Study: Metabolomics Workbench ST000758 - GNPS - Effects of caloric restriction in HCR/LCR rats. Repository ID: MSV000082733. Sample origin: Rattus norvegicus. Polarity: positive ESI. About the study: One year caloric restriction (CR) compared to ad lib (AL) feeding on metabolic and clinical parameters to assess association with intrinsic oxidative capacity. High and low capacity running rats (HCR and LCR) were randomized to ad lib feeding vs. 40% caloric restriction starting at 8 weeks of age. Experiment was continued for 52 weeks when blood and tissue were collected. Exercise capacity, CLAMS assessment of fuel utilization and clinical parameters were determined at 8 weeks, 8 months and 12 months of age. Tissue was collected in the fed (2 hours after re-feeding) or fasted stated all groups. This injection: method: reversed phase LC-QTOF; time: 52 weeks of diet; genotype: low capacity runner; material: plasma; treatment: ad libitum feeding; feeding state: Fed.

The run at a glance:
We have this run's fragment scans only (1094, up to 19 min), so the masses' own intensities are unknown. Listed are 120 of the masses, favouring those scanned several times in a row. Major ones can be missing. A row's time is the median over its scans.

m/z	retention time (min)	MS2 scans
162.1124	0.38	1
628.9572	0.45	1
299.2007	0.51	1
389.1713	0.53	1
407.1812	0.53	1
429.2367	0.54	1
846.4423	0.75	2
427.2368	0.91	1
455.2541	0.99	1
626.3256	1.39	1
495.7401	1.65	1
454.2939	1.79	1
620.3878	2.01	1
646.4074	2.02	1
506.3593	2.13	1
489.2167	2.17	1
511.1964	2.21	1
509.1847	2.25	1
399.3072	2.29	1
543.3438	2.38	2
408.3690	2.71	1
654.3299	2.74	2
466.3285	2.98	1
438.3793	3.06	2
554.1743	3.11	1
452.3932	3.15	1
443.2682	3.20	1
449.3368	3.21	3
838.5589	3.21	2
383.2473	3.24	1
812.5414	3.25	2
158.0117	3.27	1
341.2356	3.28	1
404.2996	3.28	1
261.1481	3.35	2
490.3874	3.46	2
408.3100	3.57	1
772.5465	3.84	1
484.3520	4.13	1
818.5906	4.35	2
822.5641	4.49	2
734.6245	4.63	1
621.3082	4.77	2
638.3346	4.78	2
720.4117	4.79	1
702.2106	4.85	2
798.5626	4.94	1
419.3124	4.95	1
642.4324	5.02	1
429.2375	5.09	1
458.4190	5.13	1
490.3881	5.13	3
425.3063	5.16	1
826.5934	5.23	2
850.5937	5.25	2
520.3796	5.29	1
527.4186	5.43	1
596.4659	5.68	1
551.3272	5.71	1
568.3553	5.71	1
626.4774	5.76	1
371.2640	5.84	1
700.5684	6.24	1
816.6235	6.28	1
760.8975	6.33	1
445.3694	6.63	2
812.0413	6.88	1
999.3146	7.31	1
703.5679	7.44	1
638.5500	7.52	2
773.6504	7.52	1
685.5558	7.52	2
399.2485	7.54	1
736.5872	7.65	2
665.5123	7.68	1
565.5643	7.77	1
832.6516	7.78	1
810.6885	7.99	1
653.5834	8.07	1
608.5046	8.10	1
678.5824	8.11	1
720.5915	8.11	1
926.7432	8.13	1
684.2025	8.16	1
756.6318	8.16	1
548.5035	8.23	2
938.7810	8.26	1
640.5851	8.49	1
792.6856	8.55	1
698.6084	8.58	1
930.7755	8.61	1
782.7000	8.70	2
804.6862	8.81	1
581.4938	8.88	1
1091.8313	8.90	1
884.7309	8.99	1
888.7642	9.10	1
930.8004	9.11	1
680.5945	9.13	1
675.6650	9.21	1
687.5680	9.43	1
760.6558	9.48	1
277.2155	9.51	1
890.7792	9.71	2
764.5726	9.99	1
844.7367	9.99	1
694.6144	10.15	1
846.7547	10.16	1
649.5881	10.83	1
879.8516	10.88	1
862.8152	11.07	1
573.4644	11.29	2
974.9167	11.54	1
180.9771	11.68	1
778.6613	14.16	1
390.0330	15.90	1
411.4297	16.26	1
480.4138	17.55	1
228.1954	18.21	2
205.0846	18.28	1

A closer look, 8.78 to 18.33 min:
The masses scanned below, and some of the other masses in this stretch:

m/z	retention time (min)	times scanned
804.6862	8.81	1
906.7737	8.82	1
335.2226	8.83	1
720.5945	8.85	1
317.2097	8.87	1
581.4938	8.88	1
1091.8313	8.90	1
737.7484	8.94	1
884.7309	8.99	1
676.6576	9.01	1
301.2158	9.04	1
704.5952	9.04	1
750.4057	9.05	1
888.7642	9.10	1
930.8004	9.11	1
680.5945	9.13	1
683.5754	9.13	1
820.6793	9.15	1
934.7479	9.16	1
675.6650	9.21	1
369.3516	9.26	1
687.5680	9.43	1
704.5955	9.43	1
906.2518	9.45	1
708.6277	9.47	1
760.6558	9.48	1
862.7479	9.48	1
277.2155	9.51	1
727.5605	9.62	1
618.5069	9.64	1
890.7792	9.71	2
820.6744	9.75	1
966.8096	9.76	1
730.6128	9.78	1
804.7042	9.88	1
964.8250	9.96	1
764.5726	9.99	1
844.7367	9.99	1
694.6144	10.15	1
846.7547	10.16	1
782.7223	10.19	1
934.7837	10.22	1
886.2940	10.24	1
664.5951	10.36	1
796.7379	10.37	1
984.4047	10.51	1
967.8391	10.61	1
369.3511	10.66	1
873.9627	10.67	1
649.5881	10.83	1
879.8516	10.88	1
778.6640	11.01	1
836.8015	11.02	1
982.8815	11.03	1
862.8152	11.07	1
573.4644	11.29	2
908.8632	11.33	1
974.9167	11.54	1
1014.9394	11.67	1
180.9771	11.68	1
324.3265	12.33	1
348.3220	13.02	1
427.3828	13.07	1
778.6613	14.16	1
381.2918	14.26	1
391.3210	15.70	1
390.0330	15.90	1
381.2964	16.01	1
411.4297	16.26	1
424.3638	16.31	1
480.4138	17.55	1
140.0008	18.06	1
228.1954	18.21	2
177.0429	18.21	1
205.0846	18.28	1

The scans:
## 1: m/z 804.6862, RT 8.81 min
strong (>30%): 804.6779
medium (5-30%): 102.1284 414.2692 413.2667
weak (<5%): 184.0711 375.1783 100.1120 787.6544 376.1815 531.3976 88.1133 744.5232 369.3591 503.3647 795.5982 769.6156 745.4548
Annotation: Small ions: 102.1284 C6H16N+, 100.1120 C6H14N+. Formula: undetermined. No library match.

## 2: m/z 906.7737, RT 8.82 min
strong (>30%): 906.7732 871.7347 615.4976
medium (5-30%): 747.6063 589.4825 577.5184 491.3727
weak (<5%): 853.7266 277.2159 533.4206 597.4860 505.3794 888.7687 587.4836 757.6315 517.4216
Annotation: Composition C55H104NO8+; not identified further. Likely class: Glycerolipids.
Annotated peaks:
- 277.2159: C18H29O2+
- 491.3727: C30H51O5+
- 533.4206: C33H57O5+
- 577.5184: C37H69O4+
- 589.4825: C37H65O5+
- 747.6063: C45H81NO7+•
- 853.7266: C55H97O6+ (2 H2O + NH3 lost)
- 871.7347: C55H99O7+ (H2O + NH3 lost)
- 906.7732: C55H104NO8+ (precursor)

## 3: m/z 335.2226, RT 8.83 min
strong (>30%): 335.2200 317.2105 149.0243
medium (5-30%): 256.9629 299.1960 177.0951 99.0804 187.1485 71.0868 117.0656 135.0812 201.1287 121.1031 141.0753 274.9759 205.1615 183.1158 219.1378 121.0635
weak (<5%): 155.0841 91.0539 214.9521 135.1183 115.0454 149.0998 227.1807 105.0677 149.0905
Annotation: Best ion formula, uncertain: C20H31O4+.
Annotated peaks:
- 91.0539: C7H7+
- 99.0804: C6H11O+
- 135.0812: C9H11O+
- 149.0243: C8H5O3+ (C12H26O lost)
- 187.1485: C14H19+ (C6H12O4 lost)
- 201.1287: C14H17O+ (C6H14O3 lost)
- 219.1378: C14H19O2+ (C6H12O2 lost)
- 227.1807: C17H23+ (C3H8O4 lost)
- 317.2105: C20H29O3+ (H2O lost)
- 335.2200: C20H31O4+ (precursor)

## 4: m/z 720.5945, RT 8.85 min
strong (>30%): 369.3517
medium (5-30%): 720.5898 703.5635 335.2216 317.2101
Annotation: [M+NH4]+ of C47H74O4; best candidate, uncertain: CCCCCC(O)C=CC1C(=O)C=CC1CC=CCCCC(=O)OC1CCC2(C)C(=CCC3C2CCC2(C)C(C(C)CCCC(C)C)CCC32)C1. Likely class: Steroids and steroid derivatives.
Chance of each structure for C47H74O4 [M+NH4]+:
- CCCCCC(O)C=CC1C(=O)C=CC1CC=CCCCC(=O)OC1CCC2(C)C(=CCC3C2CCC2(C)C(C(C)CCCC(C)C)CCC32)C1: 0.62
- something else: 0.38
Annotated peaks:
- 317.2101: C20H29O3+
- 335.2216: C20H31O4+
- 369.3517: C27H45+
- 703.5635: C47H75O4+ (NH3 lost)
- 720.5898: C47H78NO4+ (precursor)

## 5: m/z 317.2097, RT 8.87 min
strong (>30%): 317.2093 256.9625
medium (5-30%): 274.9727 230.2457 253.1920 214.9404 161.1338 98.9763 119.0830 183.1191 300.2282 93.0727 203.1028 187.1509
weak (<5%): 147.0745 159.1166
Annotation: Best ion formula, uncertain: C20H29O3+. This scan alone may not settle the call.

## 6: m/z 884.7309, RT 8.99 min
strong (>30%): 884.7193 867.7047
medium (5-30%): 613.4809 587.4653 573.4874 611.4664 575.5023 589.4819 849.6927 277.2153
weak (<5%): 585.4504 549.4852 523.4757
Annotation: C55H98NO7+; most likely C55H94O7 as [M+NH4]+. No structure assigned. Likely class: Glycerolipids.
Annotated peaks:
- 277.2153: C18H29O2+
- 549.4852: C35H65O4+
- 573.4874: C37H65O4+
- 575.5023: C37H67O4+
- 585.4504: C37H61O5+
- 587.4653: C37H63O5+
- 589.4819: C37H65O5+
- 611.4664: C39H63O5+
- 613.4809: C39H65O5+
- 849.6927: C55H93O6+ (H2O + NH3 lost)
- 867.7047: C55H95O7+ (NH3 lost)

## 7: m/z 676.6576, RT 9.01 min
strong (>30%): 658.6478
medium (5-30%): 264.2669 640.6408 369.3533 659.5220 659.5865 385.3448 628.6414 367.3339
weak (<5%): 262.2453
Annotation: Tentatively the lipid Cer 44:2;O2 (C44H85NO3, [M+H]+). This scan alone may not settle the call.
Annotated peaks:
- 369.3533: C27H45+
- 628.6414: C43H82NO+ (CH4O2 lost)
- 640.6408: C44H82NO+ (2 H2O lost)
- 658.6478: C44H84NO2+ (H2O lost)

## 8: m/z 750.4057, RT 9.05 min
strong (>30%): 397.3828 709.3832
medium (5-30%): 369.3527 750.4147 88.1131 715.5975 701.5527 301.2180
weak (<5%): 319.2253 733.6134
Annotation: Formula only (level 4): C42H49F2N9O2, [M+H]+.
Annotated peaks:
- 88.1131: C5H14N+
- 709.3832: C40H47F2N8O2+ (C2H3N lost)
- 750.4147: C42H50F2N9O2+ (precursor)

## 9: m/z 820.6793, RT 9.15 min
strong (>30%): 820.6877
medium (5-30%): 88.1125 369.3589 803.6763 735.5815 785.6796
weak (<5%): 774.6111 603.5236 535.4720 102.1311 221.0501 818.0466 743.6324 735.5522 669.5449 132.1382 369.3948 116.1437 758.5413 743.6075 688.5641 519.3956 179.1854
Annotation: Small ions: 132.1382 C7H18NO+, 116.1437 C7H18N+, 88.1125 C5H14N+. Formula: undetermined. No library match.

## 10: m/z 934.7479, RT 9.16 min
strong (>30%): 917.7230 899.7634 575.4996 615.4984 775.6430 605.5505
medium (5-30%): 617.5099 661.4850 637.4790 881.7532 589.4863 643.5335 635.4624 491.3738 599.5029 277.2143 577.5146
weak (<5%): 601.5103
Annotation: Composition C57H101NNaO7+; not identified further. This ion alone may not settle the call.
Annotated peaks:
- 277.2143: C16H30NaO2+
- 575.4996: C35H68NaO4+
- 577.5146: C35H70NaO4+
- 589.4863: C37H65O5+
- 617.5099: C37H70NaO5+
- 635.4624: C39H64NaO5+
- 637.4790: C39H66NaO5+
- 643.5335: C41H71O5+
- 661.4850: C41H66NaO5+
- 881.7532: C56H99NO6+•
- 917.7230: C57H98NaO7+ (NH3 lost)

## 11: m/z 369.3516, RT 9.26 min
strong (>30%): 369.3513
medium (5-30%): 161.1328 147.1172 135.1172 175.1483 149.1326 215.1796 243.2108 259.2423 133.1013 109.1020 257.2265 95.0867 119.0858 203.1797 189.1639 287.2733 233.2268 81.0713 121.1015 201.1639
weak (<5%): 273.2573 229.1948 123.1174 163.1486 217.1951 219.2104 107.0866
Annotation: Composition C27H45+; not identified further. Likely class: Steroids and steroid derivatives.
Annotated peaks:
- 107.0866: C8H11+
- 109.1020: C8H13+
- 119.0858: C9H11+
- 121.1015: C9H13+
- 123.1174: C9H15+
- 133.1013: C10H13+
- 135.1172: C10H15+
- 147.1172: C11H15+
- 149.1326: C11H17+
- 161.1328: C12H17+
- 163.1486: C12H19+
- 175.1483: C13H19+ (C14H26 lost)
- 189.1639: C14H21+ (C13H24 lost)
- 201.1639: C15H21+ (C12H24 lost)
- 203.1797: C15H23+ (C12H22 lost)
- 215.1796: C16H23+ (C11H22 lost)
- 217.1951: C16H25+ (C11H20 lost)
- 219.2104: C16H27+ (C11H18 lost)
- 229.1948: C17H25+ (C10H20 lost)
- 233.2268: C17H29+ (C10H16 lost)
- 243.2108: C18H27+ (C9H18 lost)
- 257.2265: C19H29+ (C8H16 lost)
- 259.2423: C19H31+ (C8H14 lost)
- 273.2573: C20H33+ (C7H12 lost)
- 287.2733: C21H35+ (C6H10 lost)
- 369.3513: C27H45+ (precursor)

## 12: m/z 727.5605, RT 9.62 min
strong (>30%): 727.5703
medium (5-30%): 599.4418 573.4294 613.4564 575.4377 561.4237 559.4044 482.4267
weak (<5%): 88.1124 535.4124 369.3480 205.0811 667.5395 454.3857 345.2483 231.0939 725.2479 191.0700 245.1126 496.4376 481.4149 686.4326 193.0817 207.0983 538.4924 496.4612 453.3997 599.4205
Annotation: Precursor loses C2H4O2 to 667.5395. Small ions: 88.1124 C5H14N+. Formula: undetermined. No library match.

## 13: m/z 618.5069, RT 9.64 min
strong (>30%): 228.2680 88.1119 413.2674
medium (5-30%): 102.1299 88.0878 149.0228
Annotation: Small ions: 88.1119 C5H14N+, 88.0878 C3H10N3+. Ranked ion formulas (unconfirmed): C38H68NO5+, score 0.15. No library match.

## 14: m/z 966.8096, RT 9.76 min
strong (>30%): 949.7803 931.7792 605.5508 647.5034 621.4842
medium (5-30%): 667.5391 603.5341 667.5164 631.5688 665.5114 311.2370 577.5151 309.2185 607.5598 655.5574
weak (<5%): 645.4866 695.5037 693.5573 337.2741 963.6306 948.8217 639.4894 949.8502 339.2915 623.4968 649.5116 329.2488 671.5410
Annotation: Best ion formula, uncertain: C59H109NNaO7+. This ion alone may not settle the call.
Annotated peaks:
- 309.2185: C20H30NaO+
- 311.2370: C22H31O+
- 337.2741: C21H37O3+
- 577.5151: C35H70NaO4+
- 621.4842: C39H66NaO4+
- 631.5688: C41H75O4+
- 665.5114: C41H70NaO5+
- 949.7803: C59H106NaO7+ (NH3 lost)

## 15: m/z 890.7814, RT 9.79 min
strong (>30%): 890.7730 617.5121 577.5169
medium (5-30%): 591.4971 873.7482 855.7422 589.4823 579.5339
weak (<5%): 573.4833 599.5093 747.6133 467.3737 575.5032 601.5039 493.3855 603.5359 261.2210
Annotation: The ion is best explained as C55H104NO7+.
Annotated peaks:
- 467.3737: C28H51O5+
- 575.5032: C37H67O4+
- 577.5169: C37H69O4+
- 579.5339: C37H71O4+
- 589.4823: C37H65O5+
- 591.4971: C37H67O5+
- 601.5039: C35H69O7+
- 617.5121: C39H69O5+
- 747.6133: C46H83O7+ (C9H21N lost)
- 855.7422: C55H99O6+ (H2O + NH3 lost)
- 890.7730: C55H104NO7+ (precursor)

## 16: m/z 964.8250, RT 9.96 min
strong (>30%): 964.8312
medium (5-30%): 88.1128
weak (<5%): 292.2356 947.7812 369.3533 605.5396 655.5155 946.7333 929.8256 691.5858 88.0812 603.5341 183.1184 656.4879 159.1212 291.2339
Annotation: Best ion formula, uncertain: C62H110NO6+. Likely class: Glycerolipids. This scan alone may not settle the call.
Annotated peaks:
- 291.2339: C19H31O2+
- 369.3533: C27H45+
- 603.5341: C39H71O4+
- 605.5396: C38H71NO4+•
- 655.5155: C41H69NO5+•
- 656.4879: C40H66NO6+
- 691.5858: C43H79O6+
- 929.8256: C62H107NO4+•
- 964.8312: C62H110NO6+ (precursor)

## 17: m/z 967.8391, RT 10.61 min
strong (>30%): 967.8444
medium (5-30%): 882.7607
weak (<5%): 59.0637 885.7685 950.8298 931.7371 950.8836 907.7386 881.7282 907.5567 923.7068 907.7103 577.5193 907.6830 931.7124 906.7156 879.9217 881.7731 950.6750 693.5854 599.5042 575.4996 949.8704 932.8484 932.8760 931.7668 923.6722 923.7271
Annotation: Best ion formula, uncertain: C61H111N2O6+. This ion alone may not settle the call.

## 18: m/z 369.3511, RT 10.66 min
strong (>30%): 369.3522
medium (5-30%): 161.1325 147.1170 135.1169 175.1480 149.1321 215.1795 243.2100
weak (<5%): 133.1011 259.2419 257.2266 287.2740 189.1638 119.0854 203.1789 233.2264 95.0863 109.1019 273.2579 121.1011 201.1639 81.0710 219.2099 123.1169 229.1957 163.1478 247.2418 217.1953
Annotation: Composition C27H45+; not identified further. Likely class: Steroids and steroid derivatives.
Annotated peaks:
- 81.0710: C6H9+
- 95.0863: C7H11+
- 109.1019: C8H13+
- 119.0854: C9H11+
- 121.1011: C9H13+
- 123.1169: C9H15+
- 133.1011: C10H13+
- 135.1169: C10H15+
- 147.1170: C11H15+
- 149.1321: C11H17+
- 161.1325: C12H17+
- 163.1478: C12H19+
- 175.1480: C13H19+ (C14H26 lost)
- 189.1638: C14H21+ (C13H24 lost)
- 201.1639: C15H21+ (C12H24 lost)
- 203.1789: C15H23+ (C12H22 lost)
- 215.1795: C16H23+ (C11H22 lost)
- 217.1953: C16H25+ (C11H20 lost)
- 219.2099: C16H27+ (C11H18 lost)
- 229.1957: C17H25+ (C10H20 lost)
- 233.2264: C17H29+ (C10H16 lost)
- 243.2100: C18H27+ (C9H18 lost)
- 247.2418: C18H31+ (C9H14 lost)
- 257.2266: C19H29+ (C8H16 lost)
- 259.2419: C19H31+ (C8H14 lost)
- 273.2579: C20H33+ (C7H12 lost)
- 287.2740: C21H35+ (C6H10 lost)
- 369.3522: C27H45+ (precursor)

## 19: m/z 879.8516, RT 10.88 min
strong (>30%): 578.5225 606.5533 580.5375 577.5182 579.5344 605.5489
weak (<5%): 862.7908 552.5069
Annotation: Best ion formula, uncertain: C55H111N2O5+. This ion alone may not settle the call.

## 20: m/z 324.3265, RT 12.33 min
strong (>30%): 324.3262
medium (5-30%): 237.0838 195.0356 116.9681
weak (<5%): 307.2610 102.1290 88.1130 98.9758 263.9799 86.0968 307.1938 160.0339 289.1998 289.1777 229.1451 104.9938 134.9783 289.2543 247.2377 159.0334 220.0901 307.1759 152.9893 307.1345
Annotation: Small ions: 88.1130 C5H14N+, 86.0968 C5H12N+. Formula: undetermined. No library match.

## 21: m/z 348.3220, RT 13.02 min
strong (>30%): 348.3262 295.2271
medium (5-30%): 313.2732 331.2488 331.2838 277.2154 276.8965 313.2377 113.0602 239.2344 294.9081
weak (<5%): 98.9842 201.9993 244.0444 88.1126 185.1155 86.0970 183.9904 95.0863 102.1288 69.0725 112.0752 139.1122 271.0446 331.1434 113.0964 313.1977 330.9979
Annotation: Small ions: 139.1122 C9H15O+, 113.0602 C6H9O2+, 102.1288 C6H16N+, 95.0863 C7H11+, 88.1126 C5H14N+, 86.0970 C5H12N+. Formula: undetermined. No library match.

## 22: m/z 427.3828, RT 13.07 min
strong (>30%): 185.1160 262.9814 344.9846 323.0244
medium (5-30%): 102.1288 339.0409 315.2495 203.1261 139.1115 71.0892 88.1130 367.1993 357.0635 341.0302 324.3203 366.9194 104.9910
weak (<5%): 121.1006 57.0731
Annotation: Small ions: 102.1288 C6H16N+, 88.1130 C5H14N+. Formula: undetermined. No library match.

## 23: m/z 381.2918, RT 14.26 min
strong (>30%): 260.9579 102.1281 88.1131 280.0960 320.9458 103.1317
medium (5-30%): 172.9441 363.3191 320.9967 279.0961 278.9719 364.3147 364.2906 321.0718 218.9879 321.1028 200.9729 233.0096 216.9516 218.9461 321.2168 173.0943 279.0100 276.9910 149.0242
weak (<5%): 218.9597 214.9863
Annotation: Small ions: 102.1281 C6H16N+, 88.1131 C5H14N+. Formula: undetermined. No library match.

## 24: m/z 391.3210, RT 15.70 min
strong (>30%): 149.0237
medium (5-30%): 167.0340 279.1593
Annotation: C25H43O3+; most likely C25H42O3 as [M+H]+. No structure assigned.

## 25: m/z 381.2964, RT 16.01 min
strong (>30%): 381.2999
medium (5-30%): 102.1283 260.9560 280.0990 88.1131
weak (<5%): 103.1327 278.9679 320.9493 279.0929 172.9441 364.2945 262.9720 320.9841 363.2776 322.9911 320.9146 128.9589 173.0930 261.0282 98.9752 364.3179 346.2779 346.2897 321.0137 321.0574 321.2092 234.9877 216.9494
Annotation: Small ions: 102.1283 C6H16N+, 88.1131 C5H14N+. Formula: undetermined. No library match.

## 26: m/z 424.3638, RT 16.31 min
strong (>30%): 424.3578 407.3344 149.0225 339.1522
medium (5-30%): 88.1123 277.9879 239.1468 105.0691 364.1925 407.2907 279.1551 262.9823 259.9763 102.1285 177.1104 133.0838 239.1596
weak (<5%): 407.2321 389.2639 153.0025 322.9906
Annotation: Small ions: 102.1285 C6H16N+, 88.1123 C5H14N+. Formula: undetermined. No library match.

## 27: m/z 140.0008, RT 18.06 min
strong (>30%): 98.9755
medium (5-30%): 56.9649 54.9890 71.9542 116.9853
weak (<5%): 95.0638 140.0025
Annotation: Reads as inorganic or metal-containing ion.

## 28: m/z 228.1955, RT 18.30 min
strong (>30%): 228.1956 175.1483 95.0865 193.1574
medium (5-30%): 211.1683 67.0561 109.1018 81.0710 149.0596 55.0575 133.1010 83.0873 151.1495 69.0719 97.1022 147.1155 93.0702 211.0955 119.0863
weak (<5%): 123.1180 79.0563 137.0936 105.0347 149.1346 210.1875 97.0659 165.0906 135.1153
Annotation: Composition C13H26NO2+; not identified further. Likely class: Fatty Acyls.
Annotated peaks:
- 81.0710: C6H9+ (C7H17NO2 lost)
- 93.0702: C7H9+
- 95.0865: C7H11+ (C6H15NO2 lost)
- 97.0659: C6H9O+ (C7H17NO lost)
- 97.1022: C7H13+ (C6H13NO2 lost)
- 109.1018: C8H13+ (C5H13NO2 lost)
- 119.0863: C9H11+
- 123.1180: C9H15+ (C4H11NO2 lost)
- 133.1010: C10H13+
- 175.1483: C13H19+ (2 H2O + NH3 lost)
- 211.1683: C13H23O2+ (NH3 lost)
- 228.1956: C13H26NO2+ (precursor)

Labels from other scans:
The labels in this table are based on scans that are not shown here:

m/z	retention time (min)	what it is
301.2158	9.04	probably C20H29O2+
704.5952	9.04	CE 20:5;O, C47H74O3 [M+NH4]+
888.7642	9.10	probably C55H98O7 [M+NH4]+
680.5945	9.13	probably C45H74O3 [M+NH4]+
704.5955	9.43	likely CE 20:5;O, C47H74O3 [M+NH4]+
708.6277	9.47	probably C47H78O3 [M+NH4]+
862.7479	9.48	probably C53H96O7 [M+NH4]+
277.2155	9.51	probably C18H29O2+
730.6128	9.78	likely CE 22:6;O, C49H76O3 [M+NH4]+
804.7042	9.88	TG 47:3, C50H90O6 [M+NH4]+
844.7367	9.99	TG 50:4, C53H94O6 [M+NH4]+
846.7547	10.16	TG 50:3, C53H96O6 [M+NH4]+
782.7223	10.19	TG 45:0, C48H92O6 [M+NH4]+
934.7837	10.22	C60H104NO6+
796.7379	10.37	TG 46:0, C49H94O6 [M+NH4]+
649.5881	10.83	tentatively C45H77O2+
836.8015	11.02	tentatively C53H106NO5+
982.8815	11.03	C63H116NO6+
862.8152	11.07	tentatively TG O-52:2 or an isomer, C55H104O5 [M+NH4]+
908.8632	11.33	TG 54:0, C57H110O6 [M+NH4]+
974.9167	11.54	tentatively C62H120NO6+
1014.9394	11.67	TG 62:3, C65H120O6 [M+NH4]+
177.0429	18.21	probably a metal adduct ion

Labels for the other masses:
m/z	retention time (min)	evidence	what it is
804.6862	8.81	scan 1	no label
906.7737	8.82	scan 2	C55H104NO8+
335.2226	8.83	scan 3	tentatively C20H31O4+
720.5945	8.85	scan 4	tentatively CCCCCC(O)C=CC1C(=O)C=CC1CC=CCCCC(=O)OC1CCC2(C)C(=CCC3C2CCC2(C)C(C(C)CCCC(C)C)CCC32)C1, C47H74O4 [M+NH4]+
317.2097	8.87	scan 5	tentatively C20H29O3+
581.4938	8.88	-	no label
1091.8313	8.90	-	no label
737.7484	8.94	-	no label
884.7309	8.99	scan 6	probably C55H94O7 [M+NH4]+
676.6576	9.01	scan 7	tentatively Cer 44:2;O2, C44H85NO3 [M+H]+
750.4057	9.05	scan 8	probably C42H49F2N9O2 [M+H]+
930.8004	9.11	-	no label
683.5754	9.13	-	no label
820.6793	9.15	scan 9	no label
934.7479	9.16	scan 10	probably C57H101NNaO7+
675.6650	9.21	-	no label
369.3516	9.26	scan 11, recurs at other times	C27H45+ (perhaps background, or a peak's tail)
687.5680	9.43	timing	probably [M+H]+ of the molecule that gives 704.5955 (likely CE 20:5;O)
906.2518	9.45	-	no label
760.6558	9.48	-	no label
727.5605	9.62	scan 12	no label
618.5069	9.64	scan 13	no label
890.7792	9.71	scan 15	C55H104NO7+
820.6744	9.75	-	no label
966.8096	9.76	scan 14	tentatively C59H109NNaO7+
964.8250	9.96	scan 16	tentatively C62H110NO6+
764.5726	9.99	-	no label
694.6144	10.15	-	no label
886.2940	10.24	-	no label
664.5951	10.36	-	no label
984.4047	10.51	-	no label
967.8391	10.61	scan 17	tentatively C61H111N2O6+
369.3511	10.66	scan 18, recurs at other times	C27H45+ (perhaps background, or a peak's tail)
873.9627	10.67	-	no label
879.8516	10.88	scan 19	tentatively C55H111N2O5+
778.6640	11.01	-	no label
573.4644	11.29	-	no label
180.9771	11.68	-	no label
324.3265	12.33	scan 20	no label
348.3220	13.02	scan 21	no label
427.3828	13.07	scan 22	no label
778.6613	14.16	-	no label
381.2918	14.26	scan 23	no label
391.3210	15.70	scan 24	probably C25H42O3 [M+H]+
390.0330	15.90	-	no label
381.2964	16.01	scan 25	no label
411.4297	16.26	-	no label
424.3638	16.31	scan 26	no label
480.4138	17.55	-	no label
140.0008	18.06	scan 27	probably an inorganic or metal-containing ion
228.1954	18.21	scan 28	C13H26NO2+
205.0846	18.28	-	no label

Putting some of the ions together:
- At 9.43 min, 2 masses probably come from one molecule, likely CE 20:5;O (C47H74O3): 704.5955 [M+NH4]+ and 687.5680 [M+H]+.